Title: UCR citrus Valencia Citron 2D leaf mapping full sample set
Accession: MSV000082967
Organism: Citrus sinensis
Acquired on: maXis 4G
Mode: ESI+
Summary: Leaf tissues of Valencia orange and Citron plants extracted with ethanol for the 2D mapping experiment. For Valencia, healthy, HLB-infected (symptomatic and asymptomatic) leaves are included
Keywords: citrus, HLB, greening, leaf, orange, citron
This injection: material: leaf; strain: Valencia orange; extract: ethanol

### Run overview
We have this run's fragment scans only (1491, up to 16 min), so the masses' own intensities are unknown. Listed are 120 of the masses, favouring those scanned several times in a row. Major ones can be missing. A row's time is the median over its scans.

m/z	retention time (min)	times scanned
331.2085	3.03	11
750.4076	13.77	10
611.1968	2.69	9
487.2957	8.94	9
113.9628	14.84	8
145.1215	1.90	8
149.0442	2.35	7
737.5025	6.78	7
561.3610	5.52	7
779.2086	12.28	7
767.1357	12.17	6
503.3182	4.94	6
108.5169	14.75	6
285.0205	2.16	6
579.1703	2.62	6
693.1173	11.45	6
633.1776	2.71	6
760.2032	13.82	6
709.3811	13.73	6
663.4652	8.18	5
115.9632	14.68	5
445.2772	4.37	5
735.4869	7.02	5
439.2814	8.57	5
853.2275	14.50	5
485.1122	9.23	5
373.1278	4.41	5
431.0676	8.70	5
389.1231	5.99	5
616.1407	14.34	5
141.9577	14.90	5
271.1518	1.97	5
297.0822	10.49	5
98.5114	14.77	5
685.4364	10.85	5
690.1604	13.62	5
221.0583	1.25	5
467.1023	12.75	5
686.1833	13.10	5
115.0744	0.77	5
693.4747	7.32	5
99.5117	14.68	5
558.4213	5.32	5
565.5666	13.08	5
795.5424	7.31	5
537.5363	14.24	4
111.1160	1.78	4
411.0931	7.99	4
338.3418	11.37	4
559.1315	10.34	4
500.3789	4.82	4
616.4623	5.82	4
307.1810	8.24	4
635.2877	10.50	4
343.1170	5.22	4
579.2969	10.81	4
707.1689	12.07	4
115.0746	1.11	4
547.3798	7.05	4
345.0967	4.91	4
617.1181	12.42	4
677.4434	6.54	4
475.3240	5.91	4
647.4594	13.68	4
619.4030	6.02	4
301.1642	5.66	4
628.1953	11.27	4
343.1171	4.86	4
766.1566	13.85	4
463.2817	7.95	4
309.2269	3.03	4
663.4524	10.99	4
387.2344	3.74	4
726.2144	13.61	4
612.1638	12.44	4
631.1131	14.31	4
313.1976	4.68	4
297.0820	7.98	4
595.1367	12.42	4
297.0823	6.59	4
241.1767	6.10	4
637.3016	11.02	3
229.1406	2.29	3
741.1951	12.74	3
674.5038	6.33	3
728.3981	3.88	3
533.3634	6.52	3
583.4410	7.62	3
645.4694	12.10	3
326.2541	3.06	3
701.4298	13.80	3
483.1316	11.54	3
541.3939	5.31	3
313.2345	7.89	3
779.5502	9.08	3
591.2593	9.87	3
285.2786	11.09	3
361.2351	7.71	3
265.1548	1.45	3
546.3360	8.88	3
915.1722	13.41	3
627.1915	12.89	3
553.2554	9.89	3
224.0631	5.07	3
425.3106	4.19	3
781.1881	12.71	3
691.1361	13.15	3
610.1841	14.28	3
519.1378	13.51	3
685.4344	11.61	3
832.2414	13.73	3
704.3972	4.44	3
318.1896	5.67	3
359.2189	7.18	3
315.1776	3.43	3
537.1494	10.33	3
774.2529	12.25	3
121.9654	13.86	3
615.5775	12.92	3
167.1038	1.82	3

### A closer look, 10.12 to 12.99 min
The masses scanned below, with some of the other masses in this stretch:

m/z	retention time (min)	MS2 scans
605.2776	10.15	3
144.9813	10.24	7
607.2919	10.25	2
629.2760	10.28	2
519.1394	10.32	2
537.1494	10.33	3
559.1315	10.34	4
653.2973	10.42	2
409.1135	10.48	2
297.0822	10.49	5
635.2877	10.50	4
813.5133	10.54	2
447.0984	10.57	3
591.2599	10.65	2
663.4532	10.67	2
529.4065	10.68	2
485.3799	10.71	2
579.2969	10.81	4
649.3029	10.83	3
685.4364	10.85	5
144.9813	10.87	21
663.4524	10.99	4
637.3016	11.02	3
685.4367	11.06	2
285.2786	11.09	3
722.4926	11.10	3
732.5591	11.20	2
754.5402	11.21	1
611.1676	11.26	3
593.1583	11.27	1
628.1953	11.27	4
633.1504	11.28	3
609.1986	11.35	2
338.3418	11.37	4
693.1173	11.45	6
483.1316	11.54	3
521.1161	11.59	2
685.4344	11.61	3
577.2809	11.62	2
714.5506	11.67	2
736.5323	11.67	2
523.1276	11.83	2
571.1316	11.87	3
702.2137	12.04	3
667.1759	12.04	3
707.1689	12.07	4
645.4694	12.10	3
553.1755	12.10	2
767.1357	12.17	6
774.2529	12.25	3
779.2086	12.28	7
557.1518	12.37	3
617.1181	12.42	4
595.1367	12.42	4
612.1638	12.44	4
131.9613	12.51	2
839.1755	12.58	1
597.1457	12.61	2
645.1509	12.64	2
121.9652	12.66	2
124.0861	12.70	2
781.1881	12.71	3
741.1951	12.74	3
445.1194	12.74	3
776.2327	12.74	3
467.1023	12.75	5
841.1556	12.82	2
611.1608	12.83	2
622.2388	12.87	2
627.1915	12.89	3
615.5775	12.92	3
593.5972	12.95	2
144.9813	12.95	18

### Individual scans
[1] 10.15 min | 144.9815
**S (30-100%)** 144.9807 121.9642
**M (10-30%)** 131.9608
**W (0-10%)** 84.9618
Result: Ion formula probably C2H7ClO3P+. This scan alone may not settle the call. Much of the strong signal is not assigned to this ion.

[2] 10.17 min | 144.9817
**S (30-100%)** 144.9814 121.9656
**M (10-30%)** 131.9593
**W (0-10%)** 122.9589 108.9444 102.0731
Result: Ion formula probably C2H7ClO3P+. Much of the strong signal is not assigned to this ion.

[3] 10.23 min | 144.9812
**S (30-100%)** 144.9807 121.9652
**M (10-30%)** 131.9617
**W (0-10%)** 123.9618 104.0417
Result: Reads as inorganic or metal-containing ion.

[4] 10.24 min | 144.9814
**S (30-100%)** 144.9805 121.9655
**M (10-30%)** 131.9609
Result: Reads as inorganic or metal-containing ion.

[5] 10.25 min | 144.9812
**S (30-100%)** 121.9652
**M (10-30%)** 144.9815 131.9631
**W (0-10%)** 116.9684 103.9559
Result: Reads as inorganic or metal-containing ion.

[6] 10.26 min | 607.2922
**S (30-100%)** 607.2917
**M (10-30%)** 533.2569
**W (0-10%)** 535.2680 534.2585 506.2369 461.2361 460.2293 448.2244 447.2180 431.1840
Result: Ion formula probably C36H39N4O5+. This scan alone may not settle the call.
Candidates for C36H38N4O5 [M+H]+, with the chance of each:
C=CC1=C(C)C2=NC1=CC1=NC(=CC3=NC(=Cc4[nH]c(c(=C(C)O)c4C)=C2)C(C)=C3CCC(=O)OC)C(CCC(=O)OC)=C1C 0.13
C=CC1=C(C)C2=NC1=Cc1[nH]c(c(=C(C)O)c1C)=CC1=NC(=CC3=NC(=C2)C(C)=C3CCC(=O)OC)C(CCC(=O)OC)=C1C 0.12
C=Cc1c(C)c2cc3[nH]c(c(C)c3C=C)c(=O)c3nc(cc4[nH]c(cc1[nH]2)c(C)c4CCC(=O)OC)C(CCC(=O)OC)=C3C 0.07
C=Cc1c(C)c2cc3nc(cc4[nH]c(cc5nc(cc1[nH]2)C1(C)OC51C=C)c(C)c4CCC(=O)OC)C(CCC(=O)OC)=C3C 0.06
C=CC1=C(C)C2=NC1=CC1=C(O)C(C)(C=C)C(=CC3=NC(=CC4=NC(=C2)C(C)=C4CCC(=O)OC)C(CCC(=O)OC)=C3C)N1 0.04
not listed 0.58
Peak assignments:
607.2917 = C36H39N4O5+ (precursor)
535.2680 = C33H35N4O3+
533.2569 = C33H33N4O3+
461.2361 = C30H29N4O+
460.2293 = C32H30NO2+

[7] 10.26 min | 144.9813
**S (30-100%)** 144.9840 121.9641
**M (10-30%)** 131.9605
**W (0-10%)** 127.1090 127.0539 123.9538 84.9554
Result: Ion formula probably C2H7ClO3P+. This scan alone may not settle the call. Much of the strong signal is not assigned to this ion.

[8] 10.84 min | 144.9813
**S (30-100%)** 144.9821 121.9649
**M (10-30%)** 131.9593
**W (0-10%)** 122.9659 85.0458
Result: Reads as inorganic or metal-containing ion.

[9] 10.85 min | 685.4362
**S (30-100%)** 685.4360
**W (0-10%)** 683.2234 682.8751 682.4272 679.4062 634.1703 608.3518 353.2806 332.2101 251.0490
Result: Composition C42H63NaO4P+; not identified further. Another ion of the same compound would help confirm this.

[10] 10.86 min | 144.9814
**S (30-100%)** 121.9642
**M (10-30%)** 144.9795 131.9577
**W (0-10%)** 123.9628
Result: Reads as inorganic or metal-containing ion.

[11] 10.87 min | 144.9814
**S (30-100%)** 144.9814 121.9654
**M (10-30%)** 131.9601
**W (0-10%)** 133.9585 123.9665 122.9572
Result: Reads as inorganic or metal-containing ion.

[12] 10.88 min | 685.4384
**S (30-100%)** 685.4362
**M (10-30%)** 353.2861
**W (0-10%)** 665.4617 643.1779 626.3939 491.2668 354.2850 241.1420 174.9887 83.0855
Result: Ion formula probably C42H63NaO4P+. Another ion of the same compound would help confirm this.

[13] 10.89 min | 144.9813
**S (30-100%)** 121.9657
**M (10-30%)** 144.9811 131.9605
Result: Reads as inorganic or metal-containing ion.

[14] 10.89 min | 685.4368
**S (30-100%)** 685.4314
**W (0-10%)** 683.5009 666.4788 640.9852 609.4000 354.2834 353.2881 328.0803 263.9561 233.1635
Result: Composition C42H63NaO4P+; not identified further. Another ion of the same compound would help confirm this.

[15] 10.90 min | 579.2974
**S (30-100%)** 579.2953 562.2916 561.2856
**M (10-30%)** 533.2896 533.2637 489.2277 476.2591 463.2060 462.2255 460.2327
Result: Ion formula probably C35H39N4O4+.
Peak assignments:
579.2953 = C35H39N4O4+ (precursor)
561.2856 = C35H37N4O3+
533.2896 = C34H37N4O2+
489.2277 = C31H29N4O2+
476.2591 = C33H34NO2+

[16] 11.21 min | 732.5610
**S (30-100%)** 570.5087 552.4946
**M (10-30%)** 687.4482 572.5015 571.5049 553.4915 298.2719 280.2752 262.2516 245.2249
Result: Likely the lipid HexCer 34:1;O4 (C40H77NO10, [M+H]+).
Peak assignments:
572.5015 = C37H66NO3+
571.5049 = C38H67O3+
570.5087 = C34H68NO5+
553.4915 = C38H65O2+
552.4946 = C34H66NO4+
298.2719 = C18H36NO2+
262.2516 = C18H32N+
245.2249 = C18H29+

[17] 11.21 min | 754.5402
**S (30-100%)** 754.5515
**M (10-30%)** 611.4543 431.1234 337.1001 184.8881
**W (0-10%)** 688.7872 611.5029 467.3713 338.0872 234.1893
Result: Elutes with scan 16, and together they fit one molecule, C40H77NO10, as [M+H]+ there and [M+Na]+ here. So this ion is probably C40H77NNaO10+.

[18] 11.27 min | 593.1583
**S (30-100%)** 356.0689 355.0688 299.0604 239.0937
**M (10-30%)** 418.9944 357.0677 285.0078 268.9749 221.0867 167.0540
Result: Reads as siloxane background ion.

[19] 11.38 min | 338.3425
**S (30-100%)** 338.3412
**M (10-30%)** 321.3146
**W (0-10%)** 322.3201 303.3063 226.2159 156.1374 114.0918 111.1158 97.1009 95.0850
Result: Ion C22H44NO+, likely [M+H]+ of C22H43NO; structure open. Likely class: Fatty Acyls.
Peak assignments:
338.3412 = C22H44NO+ (precursor)
321.3146 = C22H41O+
303.3063 = C22H39+
226.2159 = C14H28NO+
156.1374 = C9H18NO+
114.0918 = C6H12NO+
111.1158 = C8H15+
97.1009 = C7H13+
95.0850 = C7H11+

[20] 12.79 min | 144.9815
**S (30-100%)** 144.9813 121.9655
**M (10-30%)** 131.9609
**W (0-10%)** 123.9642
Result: Reads as inorganic or metal-containing ion.

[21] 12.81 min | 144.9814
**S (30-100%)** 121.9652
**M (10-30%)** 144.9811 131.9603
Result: Reads as inorganic or metal-containing ion.

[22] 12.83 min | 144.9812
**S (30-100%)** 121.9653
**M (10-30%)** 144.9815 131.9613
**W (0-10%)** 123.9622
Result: Reads as inorganic or metal-containing ion.

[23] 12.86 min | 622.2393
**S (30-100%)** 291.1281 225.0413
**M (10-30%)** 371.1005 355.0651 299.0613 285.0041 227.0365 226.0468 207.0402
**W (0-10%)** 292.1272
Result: Reads as siloxane background ion. This scan alone may not settle the call.

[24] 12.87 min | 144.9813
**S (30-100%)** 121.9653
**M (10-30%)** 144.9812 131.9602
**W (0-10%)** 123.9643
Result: Reads as inorganic or metal-containing ion.

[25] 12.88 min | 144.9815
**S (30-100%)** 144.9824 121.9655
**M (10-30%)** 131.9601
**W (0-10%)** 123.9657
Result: Reads as inorganic or metal-containing ion.

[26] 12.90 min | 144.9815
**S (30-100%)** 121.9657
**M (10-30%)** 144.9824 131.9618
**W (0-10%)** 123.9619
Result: Reads as inorganic or metal-containing ion.

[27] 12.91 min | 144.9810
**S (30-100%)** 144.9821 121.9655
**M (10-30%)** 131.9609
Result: Reads as inorganic or metal-containing ion.

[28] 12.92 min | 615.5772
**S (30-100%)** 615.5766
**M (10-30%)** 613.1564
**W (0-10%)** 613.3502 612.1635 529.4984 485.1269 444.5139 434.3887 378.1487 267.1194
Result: Ion formula probably C38H76N2NaO2+. Another ion of the same compound would help confirm this.

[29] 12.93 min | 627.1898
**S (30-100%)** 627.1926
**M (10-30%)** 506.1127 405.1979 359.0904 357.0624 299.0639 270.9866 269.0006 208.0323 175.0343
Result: Ion formula probably C26H36NaO16+.

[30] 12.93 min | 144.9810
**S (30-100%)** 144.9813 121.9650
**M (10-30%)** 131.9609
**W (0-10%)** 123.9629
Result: Reads as inorganic or metal-containing ion.

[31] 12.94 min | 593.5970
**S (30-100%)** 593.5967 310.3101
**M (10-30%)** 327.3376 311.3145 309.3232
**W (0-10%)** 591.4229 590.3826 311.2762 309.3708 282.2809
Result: Ion C38H77N2O2+, likely [M+H]+ of C38H76N2O2; structure open. This scan alone may not settle the call.
Candidates for C38H76N2O2 [M+H]+, with the chance of each:
CCCCCCCCCCCCCCCCCC(=O)NCCNC(=O)CCCCCCCCCCCCCCCCC 0.35
CC(C)CCCCCCCCCCCCCCC(=O)NCCNC(=O)CCCCCCCCCCCCCCC(C)C 0.05
not listed 0.60
Peak assignments:
593.5967 = C38H77N2O2+ (precursor)
327.3376 = C20H43N2O+
310.3101 = C20H40NO+
309.3232 = C20H41N2+

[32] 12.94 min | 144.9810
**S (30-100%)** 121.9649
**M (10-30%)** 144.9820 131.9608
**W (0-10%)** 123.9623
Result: Reads as inorganic or metal-containing ion.

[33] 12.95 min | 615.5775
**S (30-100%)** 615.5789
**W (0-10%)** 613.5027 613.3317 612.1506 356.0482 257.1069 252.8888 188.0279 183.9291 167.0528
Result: Appears at about the same time as scan 31, and together they fit one molecule, C38H76N2O2, as [M+H]+ there and [M+Na]+ here. The ion is then C38H76N2NaO2+.

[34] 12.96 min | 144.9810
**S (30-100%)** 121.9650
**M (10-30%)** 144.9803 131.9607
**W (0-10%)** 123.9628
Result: Reads as inorganic or metal-containing ion.

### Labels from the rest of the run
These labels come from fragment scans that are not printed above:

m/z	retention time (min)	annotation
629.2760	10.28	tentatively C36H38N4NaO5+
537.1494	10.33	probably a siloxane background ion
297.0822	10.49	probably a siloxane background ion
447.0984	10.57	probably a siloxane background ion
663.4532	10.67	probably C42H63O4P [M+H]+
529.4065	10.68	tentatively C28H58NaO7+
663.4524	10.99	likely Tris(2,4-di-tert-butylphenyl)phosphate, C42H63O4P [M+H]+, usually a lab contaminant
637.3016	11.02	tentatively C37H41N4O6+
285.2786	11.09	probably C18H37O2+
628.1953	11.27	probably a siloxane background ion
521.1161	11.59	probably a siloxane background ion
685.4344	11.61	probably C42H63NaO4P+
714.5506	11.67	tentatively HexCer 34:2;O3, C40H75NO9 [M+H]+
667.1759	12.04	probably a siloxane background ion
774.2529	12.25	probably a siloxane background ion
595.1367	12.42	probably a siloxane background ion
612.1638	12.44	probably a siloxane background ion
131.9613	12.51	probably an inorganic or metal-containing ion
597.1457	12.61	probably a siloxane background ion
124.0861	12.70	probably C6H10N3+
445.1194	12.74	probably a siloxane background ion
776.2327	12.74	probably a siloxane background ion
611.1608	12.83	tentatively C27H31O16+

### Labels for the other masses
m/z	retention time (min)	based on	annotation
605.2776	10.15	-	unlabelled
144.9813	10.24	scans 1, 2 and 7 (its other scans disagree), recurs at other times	tentatively C2H7ClO3P+ (the spectrum may be mixed) (perhaps background, or a peak's tail)
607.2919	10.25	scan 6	tentatively C36H39N4O5+
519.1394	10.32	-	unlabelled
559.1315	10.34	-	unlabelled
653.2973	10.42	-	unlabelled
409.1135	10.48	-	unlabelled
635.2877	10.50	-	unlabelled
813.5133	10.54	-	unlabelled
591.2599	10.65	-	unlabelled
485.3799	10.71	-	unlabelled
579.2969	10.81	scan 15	tentatively C35H39N4O4+
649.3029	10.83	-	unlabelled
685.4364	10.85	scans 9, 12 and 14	probably C42H63NaO4P+
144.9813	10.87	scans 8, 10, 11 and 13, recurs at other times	probably an inorganic or metal-containing ion (perhaps background, or a peak's tail)
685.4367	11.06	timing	probably [M+Na]+ of the molecule that gives 663.4524 (likely Tris(2,4-di-tert-butylphenyl)phosphate), usually a lab contaminant
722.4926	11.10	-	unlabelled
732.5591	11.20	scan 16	likely HexCer 34:1;O4, C40H77NO10 [M+H]+
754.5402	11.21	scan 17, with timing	probably [M+Na]+ of the molecule that gives 732.5591 (likely HexCer 34:1;O4)
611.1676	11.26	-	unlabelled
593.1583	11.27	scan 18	probably a siloxane background ion
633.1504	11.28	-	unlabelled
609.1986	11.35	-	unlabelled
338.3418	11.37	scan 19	probably C22H43NO [M+H]+
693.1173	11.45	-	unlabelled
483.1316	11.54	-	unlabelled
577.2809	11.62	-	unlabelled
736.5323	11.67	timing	probably [M+Na]+ of the molecule that gives 714.5506 (tentatively HexCer 34:2;O3)
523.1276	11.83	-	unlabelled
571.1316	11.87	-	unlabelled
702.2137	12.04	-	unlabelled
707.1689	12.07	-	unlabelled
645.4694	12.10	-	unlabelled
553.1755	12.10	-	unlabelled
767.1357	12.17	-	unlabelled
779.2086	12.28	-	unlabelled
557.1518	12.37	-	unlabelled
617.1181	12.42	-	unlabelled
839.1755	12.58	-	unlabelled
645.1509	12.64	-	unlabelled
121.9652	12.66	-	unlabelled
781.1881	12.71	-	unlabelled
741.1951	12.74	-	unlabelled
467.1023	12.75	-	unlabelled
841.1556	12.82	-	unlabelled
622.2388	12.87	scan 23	probably a siloxane background ion
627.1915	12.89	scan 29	tentatively C26H36NaO16+
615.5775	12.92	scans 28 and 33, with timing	probably [M+Na]+ of the molecule that gives 593.5972 (C38H76N2O2)
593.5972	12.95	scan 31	probably C38H76N2O2 [M+H]+
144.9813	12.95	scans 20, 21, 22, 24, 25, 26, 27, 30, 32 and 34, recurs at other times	probably an inorganic or metal-containing ion (perhaps background, or a peak's tail)

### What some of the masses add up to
- At 10.99 min, 2 masses probably come from one molecule, likely Tris(2,4-di-tert-butylphenyl)phosphate (C42H63O4P), usually a lab contaminant: 663.4524 [M+H]+ and 685.4367 [M+Na]+.
- At 11.20 min, 2 masses probably come from one molecule, likely HexCer 34:1;O4 (C40H77NO10): 732.5591 [M+H]+ and 754.5402 [M+Na]+.
- At 11.67 min, 2 masses probably come from one molecule, tentatively HexCer 34:2;O3 (C40H75NO9): 714.5506 [M+H]+ and 736.5323 [M+Na]+.
- At 12.95 min, 2 masses probably come from one molecule, C38H76N2O2: 593.5972 [M+H]+ and 615.5775 [M+Na]+.